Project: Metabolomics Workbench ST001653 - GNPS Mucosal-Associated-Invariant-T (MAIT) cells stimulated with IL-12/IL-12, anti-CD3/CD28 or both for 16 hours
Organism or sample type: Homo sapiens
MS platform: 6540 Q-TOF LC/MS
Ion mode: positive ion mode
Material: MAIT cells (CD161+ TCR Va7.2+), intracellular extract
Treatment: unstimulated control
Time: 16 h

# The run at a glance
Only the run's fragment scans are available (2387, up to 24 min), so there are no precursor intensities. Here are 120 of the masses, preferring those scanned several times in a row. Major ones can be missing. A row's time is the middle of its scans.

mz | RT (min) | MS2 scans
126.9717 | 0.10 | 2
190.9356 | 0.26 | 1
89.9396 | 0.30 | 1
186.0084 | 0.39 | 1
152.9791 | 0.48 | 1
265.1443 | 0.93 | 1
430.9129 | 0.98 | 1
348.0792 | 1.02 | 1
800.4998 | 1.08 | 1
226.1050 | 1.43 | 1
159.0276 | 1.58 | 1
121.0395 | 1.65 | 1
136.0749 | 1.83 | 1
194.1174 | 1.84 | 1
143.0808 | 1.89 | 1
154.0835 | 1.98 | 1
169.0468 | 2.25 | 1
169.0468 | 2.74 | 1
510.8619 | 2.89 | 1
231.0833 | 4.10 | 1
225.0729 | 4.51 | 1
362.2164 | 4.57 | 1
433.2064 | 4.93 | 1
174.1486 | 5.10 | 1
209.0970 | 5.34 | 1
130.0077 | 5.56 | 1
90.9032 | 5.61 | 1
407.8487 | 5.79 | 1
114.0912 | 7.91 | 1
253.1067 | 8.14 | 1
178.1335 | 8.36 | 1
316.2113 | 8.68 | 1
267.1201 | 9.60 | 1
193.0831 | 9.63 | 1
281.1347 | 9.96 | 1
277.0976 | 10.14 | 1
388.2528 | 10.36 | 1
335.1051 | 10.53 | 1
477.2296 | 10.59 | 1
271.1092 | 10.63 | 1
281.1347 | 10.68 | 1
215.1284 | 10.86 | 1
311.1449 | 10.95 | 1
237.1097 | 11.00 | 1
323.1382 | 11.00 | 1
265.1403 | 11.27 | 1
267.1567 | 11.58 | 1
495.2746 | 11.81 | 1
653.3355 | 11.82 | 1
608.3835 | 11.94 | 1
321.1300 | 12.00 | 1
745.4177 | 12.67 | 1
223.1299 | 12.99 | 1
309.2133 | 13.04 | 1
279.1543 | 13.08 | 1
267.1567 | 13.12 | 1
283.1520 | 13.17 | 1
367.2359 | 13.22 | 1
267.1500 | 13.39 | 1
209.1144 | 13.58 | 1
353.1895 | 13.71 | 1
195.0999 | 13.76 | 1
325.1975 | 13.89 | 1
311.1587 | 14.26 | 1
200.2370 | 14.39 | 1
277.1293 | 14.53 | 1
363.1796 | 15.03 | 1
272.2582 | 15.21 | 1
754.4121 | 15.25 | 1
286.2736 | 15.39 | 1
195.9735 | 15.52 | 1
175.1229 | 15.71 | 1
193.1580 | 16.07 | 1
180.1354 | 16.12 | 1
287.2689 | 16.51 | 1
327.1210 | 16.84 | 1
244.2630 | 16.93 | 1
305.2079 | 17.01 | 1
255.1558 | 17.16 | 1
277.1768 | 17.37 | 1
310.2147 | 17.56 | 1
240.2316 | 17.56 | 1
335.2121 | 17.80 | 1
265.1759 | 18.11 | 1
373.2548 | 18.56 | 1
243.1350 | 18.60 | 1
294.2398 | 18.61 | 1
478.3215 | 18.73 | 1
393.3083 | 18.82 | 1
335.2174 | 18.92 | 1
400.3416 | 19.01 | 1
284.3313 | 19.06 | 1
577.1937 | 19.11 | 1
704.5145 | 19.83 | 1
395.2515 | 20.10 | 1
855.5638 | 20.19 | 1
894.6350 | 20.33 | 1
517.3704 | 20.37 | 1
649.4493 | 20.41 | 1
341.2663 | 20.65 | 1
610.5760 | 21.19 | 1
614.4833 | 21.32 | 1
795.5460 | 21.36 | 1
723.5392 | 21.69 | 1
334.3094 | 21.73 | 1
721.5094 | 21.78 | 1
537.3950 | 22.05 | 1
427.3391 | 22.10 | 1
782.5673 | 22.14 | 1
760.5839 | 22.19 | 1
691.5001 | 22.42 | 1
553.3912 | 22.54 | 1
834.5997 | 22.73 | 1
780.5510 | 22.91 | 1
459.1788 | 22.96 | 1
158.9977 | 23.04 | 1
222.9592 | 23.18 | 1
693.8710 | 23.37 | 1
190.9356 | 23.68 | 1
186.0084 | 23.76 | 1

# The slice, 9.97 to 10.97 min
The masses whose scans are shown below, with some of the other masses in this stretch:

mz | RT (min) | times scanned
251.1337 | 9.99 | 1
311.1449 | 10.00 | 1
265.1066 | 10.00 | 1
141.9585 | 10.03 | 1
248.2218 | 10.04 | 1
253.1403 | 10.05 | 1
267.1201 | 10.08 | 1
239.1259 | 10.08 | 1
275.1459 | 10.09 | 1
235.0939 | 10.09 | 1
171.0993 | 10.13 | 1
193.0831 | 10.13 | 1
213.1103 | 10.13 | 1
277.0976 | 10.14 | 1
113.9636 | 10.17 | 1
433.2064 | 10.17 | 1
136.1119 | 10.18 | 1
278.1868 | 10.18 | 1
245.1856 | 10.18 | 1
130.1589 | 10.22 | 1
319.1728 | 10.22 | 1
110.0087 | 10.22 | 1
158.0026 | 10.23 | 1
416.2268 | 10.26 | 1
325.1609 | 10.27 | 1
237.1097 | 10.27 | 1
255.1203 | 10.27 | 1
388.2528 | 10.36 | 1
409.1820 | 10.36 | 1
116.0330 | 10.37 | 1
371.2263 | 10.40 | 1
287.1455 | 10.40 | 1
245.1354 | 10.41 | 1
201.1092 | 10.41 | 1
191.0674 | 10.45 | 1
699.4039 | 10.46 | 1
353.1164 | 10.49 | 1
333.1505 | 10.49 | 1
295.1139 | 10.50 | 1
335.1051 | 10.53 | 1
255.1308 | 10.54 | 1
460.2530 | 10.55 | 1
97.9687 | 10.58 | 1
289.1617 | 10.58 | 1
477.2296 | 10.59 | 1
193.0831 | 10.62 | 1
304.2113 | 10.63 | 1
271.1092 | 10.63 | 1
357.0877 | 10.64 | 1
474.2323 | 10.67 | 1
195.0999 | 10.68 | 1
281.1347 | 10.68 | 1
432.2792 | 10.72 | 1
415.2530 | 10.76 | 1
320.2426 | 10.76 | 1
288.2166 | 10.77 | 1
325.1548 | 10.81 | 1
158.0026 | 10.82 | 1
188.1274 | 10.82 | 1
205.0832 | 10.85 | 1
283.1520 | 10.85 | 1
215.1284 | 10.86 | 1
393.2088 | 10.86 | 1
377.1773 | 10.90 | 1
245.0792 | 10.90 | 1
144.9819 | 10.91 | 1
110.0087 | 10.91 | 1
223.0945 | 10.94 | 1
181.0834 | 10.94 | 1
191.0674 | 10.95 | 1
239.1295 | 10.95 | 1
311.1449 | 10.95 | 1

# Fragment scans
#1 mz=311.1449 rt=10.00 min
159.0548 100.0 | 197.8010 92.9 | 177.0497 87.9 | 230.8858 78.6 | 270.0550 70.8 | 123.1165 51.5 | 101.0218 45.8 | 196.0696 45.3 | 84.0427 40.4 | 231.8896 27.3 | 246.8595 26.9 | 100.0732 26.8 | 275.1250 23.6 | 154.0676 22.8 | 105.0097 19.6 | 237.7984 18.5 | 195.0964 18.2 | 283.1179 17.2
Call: Neutral losses: 2 H2O to 275.1250. No confident formula. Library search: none.

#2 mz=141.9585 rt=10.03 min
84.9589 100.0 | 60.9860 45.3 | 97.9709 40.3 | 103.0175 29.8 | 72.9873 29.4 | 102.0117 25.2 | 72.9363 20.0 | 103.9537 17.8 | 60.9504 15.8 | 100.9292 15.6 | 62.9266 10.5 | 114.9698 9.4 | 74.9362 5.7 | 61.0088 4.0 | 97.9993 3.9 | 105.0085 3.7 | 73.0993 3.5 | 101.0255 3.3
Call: Reads as inorganic or metal-containing ion. (p = 0.65)

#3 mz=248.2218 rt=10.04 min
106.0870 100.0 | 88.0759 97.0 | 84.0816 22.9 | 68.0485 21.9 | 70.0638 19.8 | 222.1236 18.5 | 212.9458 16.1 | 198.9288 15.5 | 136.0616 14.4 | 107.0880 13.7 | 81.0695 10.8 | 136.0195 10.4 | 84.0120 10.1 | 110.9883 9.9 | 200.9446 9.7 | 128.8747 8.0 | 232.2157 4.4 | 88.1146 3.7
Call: C13H30NO3+; most likely C13H29NO3 as [M+H]+. No structure assigned. (p = 0.86)

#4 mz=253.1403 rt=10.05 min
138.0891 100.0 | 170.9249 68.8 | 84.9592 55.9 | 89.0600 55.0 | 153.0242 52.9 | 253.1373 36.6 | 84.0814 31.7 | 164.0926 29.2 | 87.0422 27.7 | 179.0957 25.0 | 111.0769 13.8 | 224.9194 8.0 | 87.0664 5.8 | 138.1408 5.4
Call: No confident formula. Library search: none.

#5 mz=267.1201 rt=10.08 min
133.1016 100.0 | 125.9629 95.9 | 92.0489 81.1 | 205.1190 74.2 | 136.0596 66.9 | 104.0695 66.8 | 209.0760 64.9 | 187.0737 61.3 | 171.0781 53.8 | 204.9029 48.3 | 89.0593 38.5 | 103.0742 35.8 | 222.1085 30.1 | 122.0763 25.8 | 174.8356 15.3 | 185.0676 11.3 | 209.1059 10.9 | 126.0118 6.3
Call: No confident formula. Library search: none.

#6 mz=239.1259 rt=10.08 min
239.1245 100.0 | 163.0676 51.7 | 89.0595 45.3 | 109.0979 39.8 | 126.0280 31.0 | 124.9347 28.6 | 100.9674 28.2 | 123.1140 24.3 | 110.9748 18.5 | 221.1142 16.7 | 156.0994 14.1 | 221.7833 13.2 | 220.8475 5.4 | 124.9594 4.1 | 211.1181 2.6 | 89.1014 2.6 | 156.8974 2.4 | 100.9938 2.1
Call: Neutral losses: H2O to 221.1142. Ion formula probably C11H20NaO4+. This scan alone may not settle the call.

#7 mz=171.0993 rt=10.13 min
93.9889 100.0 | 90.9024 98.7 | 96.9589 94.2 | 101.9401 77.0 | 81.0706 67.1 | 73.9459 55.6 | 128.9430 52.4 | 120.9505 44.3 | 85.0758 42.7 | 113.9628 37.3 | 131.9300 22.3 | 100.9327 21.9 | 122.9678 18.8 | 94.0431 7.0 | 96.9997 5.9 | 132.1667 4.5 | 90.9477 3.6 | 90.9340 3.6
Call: No confident formula. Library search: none.

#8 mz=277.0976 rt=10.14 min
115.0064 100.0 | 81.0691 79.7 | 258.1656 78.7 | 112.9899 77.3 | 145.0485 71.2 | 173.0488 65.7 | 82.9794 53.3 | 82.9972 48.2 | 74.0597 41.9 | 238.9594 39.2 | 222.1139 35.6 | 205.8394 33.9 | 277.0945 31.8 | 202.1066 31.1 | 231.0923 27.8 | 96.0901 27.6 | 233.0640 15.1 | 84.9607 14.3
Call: Neutral losses: CH2O2 to 231.0923. No confident formula. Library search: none.

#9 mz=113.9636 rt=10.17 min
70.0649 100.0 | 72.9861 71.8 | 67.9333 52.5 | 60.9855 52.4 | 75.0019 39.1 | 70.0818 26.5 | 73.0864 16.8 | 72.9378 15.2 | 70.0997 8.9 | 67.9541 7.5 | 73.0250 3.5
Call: Reads as inorganic or metal-containing ion. This scan alone may not settle the call. (p = 0.78)

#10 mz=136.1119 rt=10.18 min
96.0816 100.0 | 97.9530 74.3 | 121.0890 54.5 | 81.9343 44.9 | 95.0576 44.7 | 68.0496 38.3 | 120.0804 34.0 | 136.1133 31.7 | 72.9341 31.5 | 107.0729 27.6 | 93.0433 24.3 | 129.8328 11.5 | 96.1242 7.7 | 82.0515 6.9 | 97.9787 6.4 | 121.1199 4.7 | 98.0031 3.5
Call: Fragment formulas: 120.0804 C8H10N+, 96.0816 C6H10N+, 68.0496 C4H6N+. The ion is C9H14N+. (p = 0.95)

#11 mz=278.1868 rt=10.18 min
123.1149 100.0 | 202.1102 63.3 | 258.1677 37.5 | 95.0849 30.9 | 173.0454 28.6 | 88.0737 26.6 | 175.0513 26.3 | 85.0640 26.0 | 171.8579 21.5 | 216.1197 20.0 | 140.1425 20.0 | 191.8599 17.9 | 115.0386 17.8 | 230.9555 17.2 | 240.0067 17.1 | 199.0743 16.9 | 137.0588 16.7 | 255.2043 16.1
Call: No confident formula. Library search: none.

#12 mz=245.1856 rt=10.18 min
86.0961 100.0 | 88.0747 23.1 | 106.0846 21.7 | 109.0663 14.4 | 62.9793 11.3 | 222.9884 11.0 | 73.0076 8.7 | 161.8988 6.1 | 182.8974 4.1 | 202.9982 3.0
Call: C12H25N2O3+; most likely C12H24N2O3 as [M+H]+. No structure assigned. (p = 0.88).
Structure candidates for C12H24N2O3 [M+H]+, most likely first:
  Leucylleucine, CC(C)CC(N)C(=O)NC(CC(C)C)C(=O)O: 22%
  H-Leu-Ile-OH, CCC(C)C(NC(=O)C(N)CC(C)C)C(=O)O: 6%
  H-Ile-Leu-OH, CCC(C)C(N)C(=O)NC(CC(C)C)C(=O)O: 4%
  something else: 68%

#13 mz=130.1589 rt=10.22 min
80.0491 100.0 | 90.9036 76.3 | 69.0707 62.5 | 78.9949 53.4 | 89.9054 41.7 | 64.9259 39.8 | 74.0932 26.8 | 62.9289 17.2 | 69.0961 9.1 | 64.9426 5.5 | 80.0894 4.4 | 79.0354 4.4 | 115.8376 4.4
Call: The ion is C8H20N+. Some main peaks are unassigned, so the spectrum may be mixed.

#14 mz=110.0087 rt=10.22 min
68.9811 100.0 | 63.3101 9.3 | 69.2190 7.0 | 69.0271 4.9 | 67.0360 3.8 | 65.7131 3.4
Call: Reads as inorganic or metal-containing ion. This scan alone may not settle the call. (p = 0.78)

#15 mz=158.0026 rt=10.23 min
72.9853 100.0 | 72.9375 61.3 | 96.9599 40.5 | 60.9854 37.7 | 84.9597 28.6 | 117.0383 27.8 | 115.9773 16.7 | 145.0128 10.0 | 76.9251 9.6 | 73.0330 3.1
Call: Reads as inorganic or metal-containing ion. (p = 0.65)

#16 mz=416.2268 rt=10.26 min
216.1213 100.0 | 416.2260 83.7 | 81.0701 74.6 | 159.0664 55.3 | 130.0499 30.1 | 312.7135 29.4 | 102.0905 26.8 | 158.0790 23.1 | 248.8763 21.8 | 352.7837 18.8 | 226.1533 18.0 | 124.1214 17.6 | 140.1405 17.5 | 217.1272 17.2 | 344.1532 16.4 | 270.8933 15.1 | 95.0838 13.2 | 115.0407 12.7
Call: The ion is C20H34NO8+. This scan alone may not settle the call.

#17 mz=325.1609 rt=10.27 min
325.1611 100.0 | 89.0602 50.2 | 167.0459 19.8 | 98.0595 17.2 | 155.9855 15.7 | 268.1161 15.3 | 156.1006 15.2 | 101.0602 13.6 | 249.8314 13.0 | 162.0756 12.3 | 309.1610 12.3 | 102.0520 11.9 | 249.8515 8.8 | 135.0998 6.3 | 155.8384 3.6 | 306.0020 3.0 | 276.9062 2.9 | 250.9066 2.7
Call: No confident formula. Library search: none.

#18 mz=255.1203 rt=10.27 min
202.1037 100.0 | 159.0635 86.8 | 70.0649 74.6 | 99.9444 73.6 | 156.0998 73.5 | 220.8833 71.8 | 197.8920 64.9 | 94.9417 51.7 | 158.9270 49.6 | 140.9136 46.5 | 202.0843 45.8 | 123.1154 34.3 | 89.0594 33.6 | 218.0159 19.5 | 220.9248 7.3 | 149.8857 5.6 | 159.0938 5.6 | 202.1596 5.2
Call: No confident formula. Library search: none.

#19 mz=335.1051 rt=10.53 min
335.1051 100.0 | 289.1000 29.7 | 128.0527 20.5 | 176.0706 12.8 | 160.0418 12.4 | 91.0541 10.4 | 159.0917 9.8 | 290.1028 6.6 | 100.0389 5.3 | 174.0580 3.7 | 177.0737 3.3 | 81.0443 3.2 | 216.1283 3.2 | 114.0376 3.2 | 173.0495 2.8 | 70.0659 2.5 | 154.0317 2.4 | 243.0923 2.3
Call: Peaks explained: 289.1000 C15H17N2O2S+, 176.0706 C10H10NO2+, 128.0527 C6H10NS+. Formula C16H18N2O4S, ion [M+H]+. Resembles Penicillin G (CC1(C)SC2C(NC(=O)Cc3ccccc3)C(=O)N2C1C(=O)O) but not peak for peak; possibly an isomer.

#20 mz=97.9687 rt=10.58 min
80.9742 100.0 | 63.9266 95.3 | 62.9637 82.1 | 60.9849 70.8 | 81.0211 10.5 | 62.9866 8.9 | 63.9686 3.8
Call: Reads as inorganic or metal-containing ion. (p = 0.80)

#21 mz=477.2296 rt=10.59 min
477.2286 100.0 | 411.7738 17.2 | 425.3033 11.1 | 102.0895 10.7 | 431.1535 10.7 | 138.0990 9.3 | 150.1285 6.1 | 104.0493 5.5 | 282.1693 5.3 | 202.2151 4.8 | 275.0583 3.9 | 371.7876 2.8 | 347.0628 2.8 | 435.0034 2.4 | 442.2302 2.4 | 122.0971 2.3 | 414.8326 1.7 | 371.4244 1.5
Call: No confident formula. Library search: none.

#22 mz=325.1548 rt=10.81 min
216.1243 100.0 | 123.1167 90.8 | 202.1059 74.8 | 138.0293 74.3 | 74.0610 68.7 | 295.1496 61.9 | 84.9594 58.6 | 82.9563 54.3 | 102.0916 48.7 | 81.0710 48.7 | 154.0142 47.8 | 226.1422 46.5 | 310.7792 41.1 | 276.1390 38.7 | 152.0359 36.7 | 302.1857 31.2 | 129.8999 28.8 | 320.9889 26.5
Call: No confident formula. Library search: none.

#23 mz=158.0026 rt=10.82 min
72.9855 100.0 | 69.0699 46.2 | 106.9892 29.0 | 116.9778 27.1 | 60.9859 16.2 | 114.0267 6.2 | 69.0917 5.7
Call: Reads as inorganic or metal-containing ion. This scan alone may not settle the call. (p = 0.78)

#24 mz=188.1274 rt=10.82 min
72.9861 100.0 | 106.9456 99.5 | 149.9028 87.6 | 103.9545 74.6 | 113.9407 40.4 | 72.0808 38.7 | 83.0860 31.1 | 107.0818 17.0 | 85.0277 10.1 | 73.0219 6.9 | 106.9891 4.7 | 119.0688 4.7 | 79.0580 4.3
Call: The ion is C9H18NO3+. This scan alone may not settle the call. Some main peaks are unassigned, so the spectrum may be mixed.

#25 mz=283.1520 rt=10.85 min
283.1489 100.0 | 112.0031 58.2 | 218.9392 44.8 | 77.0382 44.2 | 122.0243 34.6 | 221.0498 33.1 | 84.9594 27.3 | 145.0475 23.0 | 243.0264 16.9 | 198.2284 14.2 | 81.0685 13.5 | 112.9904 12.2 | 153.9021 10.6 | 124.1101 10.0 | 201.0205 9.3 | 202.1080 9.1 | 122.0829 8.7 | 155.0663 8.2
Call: No confident formula. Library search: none.

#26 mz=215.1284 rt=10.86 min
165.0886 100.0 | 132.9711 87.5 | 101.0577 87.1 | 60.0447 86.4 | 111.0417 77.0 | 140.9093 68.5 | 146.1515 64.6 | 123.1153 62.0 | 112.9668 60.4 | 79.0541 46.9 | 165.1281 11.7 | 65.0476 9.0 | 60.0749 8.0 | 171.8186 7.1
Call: No confident formula. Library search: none.

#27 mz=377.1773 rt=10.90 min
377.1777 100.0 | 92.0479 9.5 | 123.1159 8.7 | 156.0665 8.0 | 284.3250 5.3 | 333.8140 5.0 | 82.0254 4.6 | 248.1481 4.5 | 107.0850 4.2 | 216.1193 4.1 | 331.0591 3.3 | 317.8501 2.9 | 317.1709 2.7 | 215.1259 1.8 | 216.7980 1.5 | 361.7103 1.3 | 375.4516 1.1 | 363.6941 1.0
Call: Neutral losses: C6H10O5 to 215.1259. No confident formula. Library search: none.

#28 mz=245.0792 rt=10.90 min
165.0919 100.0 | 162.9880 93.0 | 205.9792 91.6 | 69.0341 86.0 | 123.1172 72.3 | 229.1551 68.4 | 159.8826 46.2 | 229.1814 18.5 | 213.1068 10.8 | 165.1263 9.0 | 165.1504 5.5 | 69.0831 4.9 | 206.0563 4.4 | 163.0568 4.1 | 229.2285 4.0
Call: No confident formula. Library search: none.

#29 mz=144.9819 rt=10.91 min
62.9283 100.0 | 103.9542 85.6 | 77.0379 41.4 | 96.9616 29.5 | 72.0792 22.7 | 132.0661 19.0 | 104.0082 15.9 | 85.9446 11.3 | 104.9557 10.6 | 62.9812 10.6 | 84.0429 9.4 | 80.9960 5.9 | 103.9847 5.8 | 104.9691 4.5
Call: Reads as inorganic or metal-containing ion. (p = 0.80)

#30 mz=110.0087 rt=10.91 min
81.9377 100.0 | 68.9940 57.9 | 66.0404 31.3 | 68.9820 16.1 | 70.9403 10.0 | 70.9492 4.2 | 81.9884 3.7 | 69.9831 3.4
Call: Reads as inorganic or metal-containing ion. This scan alone may not settle the call. (p = 0.77)

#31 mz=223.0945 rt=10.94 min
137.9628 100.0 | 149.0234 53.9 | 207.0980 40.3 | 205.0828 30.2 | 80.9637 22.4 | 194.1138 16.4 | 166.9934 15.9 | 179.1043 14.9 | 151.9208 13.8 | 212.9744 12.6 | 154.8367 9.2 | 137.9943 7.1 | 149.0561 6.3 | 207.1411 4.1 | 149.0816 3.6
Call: Neutral losses: H2O to 205.0828, CO2 to 179.1043. No confident formula. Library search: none.

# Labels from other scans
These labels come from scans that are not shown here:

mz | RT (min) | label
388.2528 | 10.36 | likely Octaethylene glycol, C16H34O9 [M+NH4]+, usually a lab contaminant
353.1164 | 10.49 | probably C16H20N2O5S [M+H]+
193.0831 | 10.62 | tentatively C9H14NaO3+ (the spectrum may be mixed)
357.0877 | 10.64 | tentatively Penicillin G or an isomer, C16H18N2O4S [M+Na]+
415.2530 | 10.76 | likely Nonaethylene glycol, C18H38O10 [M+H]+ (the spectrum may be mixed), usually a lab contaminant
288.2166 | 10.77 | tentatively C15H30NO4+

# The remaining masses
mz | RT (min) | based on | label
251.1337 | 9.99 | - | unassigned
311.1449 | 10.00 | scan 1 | unassigned
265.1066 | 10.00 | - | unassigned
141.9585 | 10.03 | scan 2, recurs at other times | probably an inorganic or metal-containing ion (perhaps background, or a peak's tail)
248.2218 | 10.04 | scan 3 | probably C13H29NO3 [M+H]+
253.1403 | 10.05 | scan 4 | unassigned
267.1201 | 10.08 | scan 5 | unassigned
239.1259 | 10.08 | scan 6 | tentatively C11H20NaO4+
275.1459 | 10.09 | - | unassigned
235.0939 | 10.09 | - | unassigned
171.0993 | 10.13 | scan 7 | unassigned
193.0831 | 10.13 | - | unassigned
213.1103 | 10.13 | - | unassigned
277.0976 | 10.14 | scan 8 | unassigned
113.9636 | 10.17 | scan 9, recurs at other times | probably an inorganic or metal-containing ion (perhaps background, or a peak's tail)
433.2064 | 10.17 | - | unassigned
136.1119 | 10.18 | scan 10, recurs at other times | C9H14N+ (perhaps background, or a peak's tail)
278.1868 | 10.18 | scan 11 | unassigned
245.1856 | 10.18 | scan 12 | probably C12H24N2O3 [M+H]+
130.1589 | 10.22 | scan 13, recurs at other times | probably C8H20N+ (the spectrum may be mixed) (perhaps background, or a peak's tail)
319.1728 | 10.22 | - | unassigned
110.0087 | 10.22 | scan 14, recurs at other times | probably an inorganic or metal-containing ion (perhaps background, or a peak's tail)
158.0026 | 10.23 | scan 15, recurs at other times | probably an inorganic or metal-containing ion (perhaps background, or a peak's tail)
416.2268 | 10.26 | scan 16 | probably C20H34NO8+
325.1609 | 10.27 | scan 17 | unassigned
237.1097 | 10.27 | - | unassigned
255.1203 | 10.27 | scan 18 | unassigned
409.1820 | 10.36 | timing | probably [M+K]+ of the molecule that gives 388.2528 (likely Octaethylene glycol), usually a lab contaminant
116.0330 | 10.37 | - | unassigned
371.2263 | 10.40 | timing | probably [M+H]+ of the molecule that gives 388.2528 (likely Octaethylene glycol), usually a lab contaminant
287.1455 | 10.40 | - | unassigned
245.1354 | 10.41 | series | probably a PEG-type polymer or detergent, one of a series with steps of C2H4O
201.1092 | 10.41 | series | probably a PEG-type polymer or detergent, one of a series with steps of C2H4O
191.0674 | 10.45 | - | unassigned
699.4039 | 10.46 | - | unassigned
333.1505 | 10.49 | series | probably a PEG-type polymer or detergent, one of a series with steps of C2H4O
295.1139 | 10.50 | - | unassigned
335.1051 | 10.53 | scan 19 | tentatively Penicillin G or an isomer, C16H18N2O4S [M+H]+
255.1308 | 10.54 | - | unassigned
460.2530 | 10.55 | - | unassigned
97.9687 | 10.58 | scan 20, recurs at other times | probably an inorganic or metal-containing ion (perhaps background, or a peak's tail)
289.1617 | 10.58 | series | probably a PEG-type polymer or detergent, one of a series with steps of C2H4O
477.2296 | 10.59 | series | probably a PEG-type polymer or detergent, one of a series with steps of C2H4O
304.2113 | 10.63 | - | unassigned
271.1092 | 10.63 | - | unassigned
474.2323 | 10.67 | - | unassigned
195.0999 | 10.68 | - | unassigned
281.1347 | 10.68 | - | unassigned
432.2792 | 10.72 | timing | probably [M+NH4]+ of the molecule that gives 415.2530 (likely Nonaethylene glycol), usually a lab contaminant
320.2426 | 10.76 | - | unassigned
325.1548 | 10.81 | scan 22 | unassigned
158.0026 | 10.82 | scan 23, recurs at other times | probably an inorganic or metal-containing ion (perhaps background, or a peak's tail)
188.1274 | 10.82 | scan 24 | probably C9H18NO3+ (the spectrum may be mixed)
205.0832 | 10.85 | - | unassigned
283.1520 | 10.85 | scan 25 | unassigned
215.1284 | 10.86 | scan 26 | unassigned
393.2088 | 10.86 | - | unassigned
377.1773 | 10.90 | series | probably a PEG-type polymer or detergent, one of a series with steps of C2H4O
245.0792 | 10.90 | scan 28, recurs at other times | unassigned (perhaps background, or a peak's tail)
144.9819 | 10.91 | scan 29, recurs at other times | probably an inorganic or metal-containing ion (perhaps background, or a peak's tail)
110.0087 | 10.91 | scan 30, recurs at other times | probably an inorganic or metal-containing ion (perhaps background, or a peak's tail)
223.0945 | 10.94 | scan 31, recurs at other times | unassigned (perhaps background, or a peak's tail)
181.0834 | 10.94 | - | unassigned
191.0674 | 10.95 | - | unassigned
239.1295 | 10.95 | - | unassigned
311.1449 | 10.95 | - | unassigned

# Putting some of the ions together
- At 10.36 min, 3 masses probably come from one molecule, likely Octaethylene glycol (C16H34O9), usually a lab contaminant: 388.2528 [M+NH4]+, 371.2263 [M+H]+ and 409.1820 [M+K]+.
- At 10.76 min, 2 masses probably come from one molecule, likely Nonaethylene glycol (C18H38O10), usually a lab contaminant: 415.2530 [M+H]+ and 432.2792 [M+NH4]+.